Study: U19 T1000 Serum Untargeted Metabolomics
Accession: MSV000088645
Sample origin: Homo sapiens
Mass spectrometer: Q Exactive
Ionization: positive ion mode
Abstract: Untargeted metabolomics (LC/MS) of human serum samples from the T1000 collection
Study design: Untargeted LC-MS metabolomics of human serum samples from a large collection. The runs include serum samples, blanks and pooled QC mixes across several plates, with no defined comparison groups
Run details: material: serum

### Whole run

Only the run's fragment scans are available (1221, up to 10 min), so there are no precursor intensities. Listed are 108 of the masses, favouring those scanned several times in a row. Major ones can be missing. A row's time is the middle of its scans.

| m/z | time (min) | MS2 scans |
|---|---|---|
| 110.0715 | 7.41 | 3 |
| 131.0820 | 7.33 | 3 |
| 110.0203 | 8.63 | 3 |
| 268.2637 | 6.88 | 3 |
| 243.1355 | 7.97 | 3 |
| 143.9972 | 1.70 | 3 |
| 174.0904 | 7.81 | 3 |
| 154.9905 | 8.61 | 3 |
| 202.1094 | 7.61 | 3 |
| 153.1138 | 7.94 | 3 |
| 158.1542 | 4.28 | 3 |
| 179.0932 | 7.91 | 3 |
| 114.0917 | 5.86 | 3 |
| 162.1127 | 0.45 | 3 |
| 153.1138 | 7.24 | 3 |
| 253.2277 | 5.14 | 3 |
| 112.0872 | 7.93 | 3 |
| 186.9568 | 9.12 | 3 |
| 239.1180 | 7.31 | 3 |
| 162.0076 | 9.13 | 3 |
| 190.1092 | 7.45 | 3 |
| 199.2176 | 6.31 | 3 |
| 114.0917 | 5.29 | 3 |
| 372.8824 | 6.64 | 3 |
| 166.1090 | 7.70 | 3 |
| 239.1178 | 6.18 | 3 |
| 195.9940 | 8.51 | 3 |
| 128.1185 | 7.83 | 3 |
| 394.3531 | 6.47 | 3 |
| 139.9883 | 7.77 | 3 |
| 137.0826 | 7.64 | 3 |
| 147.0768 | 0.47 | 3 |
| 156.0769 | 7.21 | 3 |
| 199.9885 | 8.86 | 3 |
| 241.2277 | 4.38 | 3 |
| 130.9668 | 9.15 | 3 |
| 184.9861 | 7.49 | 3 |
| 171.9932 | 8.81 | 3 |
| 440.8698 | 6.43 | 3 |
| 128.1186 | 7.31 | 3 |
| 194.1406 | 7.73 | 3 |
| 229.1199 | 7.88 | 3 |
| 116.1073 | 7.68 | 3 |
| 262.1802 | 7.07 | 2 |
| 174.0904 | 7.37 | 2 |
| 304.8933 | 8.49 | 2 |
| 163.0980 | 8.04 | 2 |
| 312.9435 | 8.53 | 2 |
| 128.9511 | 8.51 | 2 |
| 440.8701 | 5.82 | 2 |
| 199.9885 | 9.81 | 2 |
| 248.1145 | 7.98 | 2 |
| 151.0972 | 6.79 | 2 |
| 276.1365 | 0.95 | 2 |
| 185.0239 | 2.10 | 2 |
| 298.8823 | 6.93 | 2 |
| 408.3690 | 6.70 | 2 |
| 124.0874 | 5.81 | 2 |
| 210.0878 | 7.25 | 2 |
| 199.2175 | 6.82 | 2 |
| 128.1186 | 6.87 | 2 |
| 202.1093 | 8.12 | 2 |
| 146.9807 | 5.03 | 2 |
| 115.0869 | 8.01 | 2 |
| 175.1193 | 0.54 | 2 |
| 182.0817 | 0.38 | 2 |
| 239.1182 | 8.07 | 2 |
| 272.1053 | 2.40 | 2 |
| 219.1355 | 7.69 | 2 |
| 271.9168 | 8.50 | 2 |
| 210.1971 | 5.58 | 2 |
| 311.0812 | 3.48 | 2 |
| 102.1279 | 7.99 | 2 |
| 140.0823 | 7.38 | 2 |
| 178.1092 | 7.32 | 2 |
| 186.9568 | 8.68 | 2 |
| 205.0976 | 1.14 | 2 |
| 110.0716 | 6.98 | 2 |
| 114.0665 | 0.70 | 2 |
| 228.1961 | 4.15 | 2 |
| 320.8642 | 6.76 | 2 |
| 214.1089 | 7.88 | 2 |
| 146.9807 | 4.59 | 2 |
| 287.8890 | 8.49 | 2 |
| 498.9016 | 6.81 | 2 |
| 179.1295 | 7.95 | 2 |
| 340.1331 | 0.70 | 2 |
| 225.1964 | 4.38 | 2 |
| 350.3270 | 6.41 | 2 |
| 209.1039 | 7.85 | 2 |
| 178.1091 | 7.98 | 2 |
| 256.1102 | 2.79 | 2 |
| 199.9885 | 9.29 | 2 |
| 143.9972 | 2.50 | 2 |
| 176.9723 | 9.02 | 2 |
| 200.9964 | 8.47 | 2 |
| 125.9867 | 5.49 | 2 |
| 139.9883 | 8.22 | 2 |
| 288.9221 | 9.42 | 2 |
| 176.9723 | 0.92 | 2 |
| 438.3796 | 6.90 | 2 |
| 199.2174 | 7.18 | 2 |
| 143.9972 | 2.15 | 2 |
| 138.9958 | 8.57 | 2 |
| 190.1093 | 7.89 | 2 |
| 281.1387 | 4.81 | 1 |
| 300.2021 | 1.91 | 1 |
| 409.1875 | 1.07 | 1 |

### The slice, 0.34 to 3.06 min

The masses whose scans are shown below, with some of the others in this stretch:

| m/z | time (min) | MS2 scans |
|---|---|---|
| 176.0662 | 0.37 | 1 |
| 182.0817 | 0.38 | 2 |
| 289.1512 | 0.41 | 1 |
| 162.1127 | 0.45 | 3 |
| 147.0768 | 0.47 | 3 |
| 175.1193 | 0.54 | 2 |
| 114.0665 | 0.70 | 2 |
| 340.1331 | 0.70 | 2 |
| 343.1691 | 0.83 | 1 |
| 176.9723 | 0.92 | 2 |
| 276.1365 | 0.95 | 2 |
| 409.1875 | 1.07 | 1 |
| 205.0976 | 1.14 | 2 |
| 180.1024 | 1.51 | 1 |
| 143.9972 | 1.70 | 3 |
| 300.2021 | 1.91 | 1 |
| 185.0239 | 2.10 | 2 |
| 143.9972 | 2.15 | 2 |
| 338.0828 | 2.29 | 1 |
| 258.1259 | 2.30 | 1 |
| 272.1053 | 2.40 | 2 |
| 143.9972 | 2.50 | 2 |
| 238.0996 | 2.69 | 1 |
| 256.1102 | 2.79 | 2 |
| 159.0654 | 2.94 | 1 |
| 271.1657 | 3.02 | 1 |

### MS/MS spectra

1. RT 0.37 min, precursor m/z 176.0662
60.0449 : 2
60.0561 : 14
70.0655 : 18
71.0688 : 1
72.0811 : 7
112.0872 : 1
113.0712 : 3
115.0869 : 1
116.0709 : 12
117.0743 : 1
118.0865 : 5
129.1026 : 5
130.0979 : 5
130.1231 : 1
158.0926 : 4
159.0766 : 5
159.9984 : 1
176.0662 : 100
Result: Composition C5H10N3O4+; not identified further. Possibly formed in the source. Estimated probability 0.91.
Fragment ions:
- 60.0449 C2H6NO+
- 70.0655 C4H8N+
- 72.0811 C4H10N+
- 176.0662 C5H10N3O4+ precursor

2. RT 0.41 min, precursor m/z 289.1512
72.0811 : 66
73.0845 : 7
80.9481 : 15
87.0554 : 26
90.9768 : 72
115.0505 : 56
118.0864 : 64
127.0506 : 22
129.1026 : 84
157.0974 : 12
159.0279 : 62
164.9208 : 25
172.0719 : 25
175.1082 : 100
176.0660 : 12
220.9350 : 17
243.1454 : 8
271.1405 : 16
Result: Ion C11H21N4O5+, likely [M+H]+ of C11H20N4O5; structure open. Estimated probability 0.97. Class: Polypeptides.
Ranked candidates for C11H20N4O5 [M+H]+:
- CC(C)C(NC(=O)CNC(=O)CNC(=O)CN)C(=O)O (in silico): 0.22
- something else: 0.78
Fragment ions:
- 72.0811 C4H10N+
- 87.0554 C3H7N2O+
- 115.0505 C4H7N2O2+
- 118.0864 C5H12NO2+
- 127.0506 C5H7N2O2+
- 129.1026 C6H13N2O+
- 157.0974 C7H13N2O2+
- 159.0279 C4H5N3O4+•
- 172.0719 C6H10N3O3+
- 175.1082 C7H15N2O3+
- 176.0660 C5H10N3O4+
- 243.1454 C10H19N4O3+ (loss of CH2O2)
- 271.1405 C11H19N4O4+ (loss of H2O)

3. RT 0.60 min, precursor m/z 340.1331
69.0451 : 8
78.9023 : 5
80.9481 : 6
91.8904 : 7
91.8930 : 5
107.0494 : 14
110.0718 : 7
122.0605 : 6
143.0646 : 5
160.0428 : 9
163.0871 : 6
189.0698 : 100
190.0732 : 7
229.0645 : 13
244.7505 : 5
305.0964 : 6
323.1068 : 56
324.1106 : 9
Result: Composition C15H22N3O4S+; not identified further. Estimated probability 1.00. Class: Carboxylic acids and derivatives.
Fragment ions:
- 69.0451 C3H5N2+
- 107.0494 C7H7O+
- 110.0718 C5H8N3+
- 122.0605 C7H8NO+
- 143.0646 C6H11N2S+
- 160.0428 C6H10NO2S+
- 163.0871 C9H11N2O+
- 189.0698 C7H13N2O2S+
- 229.0645 C9H13N2O3S+
- 305.0964 C15H17N2O3S+ (loss of H2O + NH3)
- 323.1068 C15H19N2O4S+ (loss of NH3)

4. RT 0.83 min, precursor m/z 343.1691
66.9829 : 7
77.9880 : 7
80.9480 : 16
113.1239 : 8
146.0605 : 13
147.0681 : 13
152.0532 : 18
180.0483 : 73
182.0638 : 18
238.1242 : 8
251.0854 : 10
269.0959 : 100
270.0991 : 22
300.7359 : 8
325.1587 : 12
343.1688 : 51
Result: Ion C16H27N2O4S+, likely [M+H]+ of C16H26N2O4S; structure open. Estimated probability 0.94. Class: Carboxylic acids and derivatives.
Fragment ions:
- 146.0605 C9H8NO+
- 147.0681 C9H9NO+•
- 152.0532 C8H10NS+
- 180.0483 C9H10NOS+
- 182.0638 C9H12NOS+
- 269.0959 C12H17N2O3S+ (loss of C4H10O)
- 325.1587 C16H25N2O3S+ (loss of H2O)
- 343.1688 C16H27N2O4S+ precursor

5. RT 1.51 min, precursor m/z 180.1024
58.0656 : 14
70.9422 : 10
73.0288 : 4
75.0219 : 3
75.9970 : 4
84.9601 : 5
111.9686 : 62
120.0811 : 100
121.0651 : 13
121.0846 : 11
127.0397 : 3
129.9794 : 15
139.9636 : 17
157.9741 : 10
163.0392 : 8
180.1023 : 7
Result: Best structure, with high confidence: Methyl l-phenylalaninate, COC(=O)C(N)Cc1ccccc1 (C10H13NO2, [M+H]+). Estimated probability 0.98.
Ranked candidates for C10H13NO2 [M+H]+:
- Methyl l-phenylalaninate, COC(=O)C(N)Cc1ccccc1: 0.98
- something else: 0.02
Fragment ions:
- 58.0656 C3H8N+
- 120.0811 C8H10N+ phenylalanine immonium
- 121.0651 C8H9O+ (loss of C2H5NO)
- 180.1023 C10H14NO2+ precursor

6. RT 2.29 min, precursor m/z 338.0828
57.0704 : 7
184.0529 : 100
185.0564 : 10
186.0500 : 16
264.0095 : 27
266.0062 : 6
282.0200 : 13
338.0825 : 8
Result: Ion C13H21ClNO5S+, likely [M+H]+ of C13H20ClNO5S; structure open. Estimated probability 0.99. Class: Organic sulfuric acids and derivatives.
Fragment ions:
- 57.0704 C4H9+
- 184.0529 C9H11ClNO+
- 186.0500 C12H10S+•
- 264.0095 C9H11ClNO4S+ (loss of C4H10O)
- 282.0200 C9H13ClNO5S+ (loss of C4H8)
- 338.0825 C13H21ClNO5S+ precursor

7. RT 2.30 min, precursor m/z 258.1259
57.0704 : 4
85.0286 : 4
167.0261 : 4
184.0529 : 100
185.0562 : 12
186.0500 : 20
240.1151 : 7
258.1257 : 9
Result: Ion C13H21ClNO2+, likely [M+H]+ of C13H20ClNO2; structure open. Estimated probability 0.98.
Ranked candidates for C13H20ClNO2 [M+H]+:
- CC(NC(C)(C)C)C(O)c1ccc(O)c(Cl)c1: 0.45
- something else: 0.55
Fragment ions:
- 85.0286 C4H5O2+
- 184.0529 C9H11ClNO+ (loss of C4H10O)
- 240.1151 C13H19ClNO+ (loss of H2O)
- 258.1257 C13H21ClNO2+ precursor

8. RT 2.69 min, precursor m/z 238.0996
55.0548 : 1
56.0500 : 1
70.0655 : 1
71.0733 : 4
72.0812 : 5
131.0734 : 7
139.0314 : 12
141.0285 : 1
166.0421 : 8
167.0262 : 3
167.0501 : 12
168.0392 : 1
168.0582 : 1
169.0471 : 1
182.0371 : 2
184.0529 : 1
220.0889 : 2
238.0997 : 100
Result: Composition C13H17ClNO+; not identified further. Estimated probability 1.00. Class: Oxazinanes.
Fragment ions:
- 55.0548 C4H7+
- 56.0500 C3H6N+
- 70.0655 C4H8N+
- 72.0812 C4H10N+
- 131.0734 C9H9N+•
- 139.0314 C8H8Cl+ (loss of C5H9NO)
- 166.0421 C9H9ClN+ (loss of C4H8O)
- 167.0262 C9H8ClO+ (loss of C4H9N)
- 167.0501 C9H10ClN+•
- 168.0582 C9H11ClN+ (loss of C4H6O)
- 182.0371 C9H9ClNO+ (loss of C4H8)
- 184.0529 C9H11ClNO+ (loss of C4H6)
- 220.0889 C13H15ClN+ (loss of H2O)
- 238.0997 C13H17ClNO+ precursor

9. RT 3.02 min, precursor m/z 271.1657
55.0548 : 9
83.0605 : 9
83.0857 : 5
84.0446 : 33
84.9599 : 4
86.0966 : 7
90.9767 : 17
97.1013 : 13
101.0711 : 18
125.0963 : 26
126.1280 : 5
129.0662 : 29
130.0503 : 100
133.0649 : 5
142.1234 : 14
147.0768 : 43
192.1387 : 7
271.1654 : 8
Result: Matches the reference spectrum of FA 8:1 amide of glutamine: C13H22N2O4, ion [M+H]+. Belongs to N-acyl amide.
Fragment ions:
- 55.0548 C4H7+
- 83.0605 C4H7N2+
- 83.0857 C6H11+
- 84.0446 C4H6NO+
- 97.1013 C7H13+
- 101.0711 C4H9N2O+
- 125.0963 C8H13O+
- 129.0662 C5H9N2O2+
- 130.0503 C5H8NO3+
- 142.1234 C8H16NO+
- 147.0768 C5H11N2O3+
- 271.1654 C13H23N2O4+ precursor

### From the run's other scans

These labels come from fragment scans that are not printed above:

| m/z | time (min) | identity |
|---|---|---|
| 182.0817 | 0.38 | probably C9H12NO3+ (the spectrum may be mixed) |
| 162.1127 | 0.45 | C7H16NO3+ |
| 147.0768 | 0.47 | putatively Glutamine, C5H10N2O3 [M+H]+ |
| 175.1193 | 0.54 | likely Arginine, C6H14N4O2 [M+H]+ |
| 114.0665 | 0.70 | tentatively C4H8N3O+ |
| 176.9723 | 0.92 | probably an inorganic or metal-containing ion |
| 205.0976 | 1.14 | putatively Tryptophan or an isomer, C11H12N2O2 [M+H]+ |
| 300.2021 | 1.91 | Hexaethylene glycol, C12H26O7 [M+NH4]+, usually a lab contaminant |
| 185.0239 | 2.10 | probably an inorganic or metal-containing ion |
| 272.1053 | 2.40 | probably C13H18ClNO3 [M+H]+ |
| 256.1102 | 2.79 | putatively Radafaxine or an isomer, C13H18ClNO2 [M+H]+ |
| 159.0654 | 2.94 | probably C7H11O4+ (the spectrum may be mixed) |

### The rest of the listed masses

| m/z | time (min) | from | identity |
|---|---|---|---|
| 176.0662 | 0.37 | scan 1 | probably C5H10N3O4+ |
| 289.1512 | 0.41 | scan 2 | probably C11H20N4O5 [M+H]+ |
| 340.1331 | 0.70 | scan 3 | C15H22N3O4S+ |
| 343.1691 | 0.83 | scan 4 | probably C16H26N2O4S [M+H]+ |
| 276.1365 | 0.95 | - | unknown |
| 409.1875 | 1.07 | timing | probably [2M+H]+ of the molecule that gives 205.0976 (putatively Tryptophan or an isomer) |
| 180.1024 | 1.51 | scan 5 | Methyl l-phenylalaninate, C10H13NO2 [M+H]+ |
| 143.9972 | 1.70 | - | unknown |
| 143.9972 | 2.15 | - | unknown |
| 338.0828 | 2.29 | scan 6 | probably C13H20ClNO5S [M+H]+ |
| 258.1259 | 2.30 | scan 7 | probably C13H20ClNO2 [M+H]+ |
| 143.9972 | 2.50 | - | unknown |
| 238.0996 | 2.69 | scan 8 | C13H17ClNO+ |
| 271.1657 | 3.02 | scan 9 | putatively FA 8:1 amide of glutamine, C13H22N2O4 [M+H]+ |

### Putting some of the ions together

- At 1.14 min, 2 masses probably come from one molecule, putatively Tryptophan or an isomer (C11H12N2O2): 205.0976 [M+H]+ and 409.1875 [2M+H]+.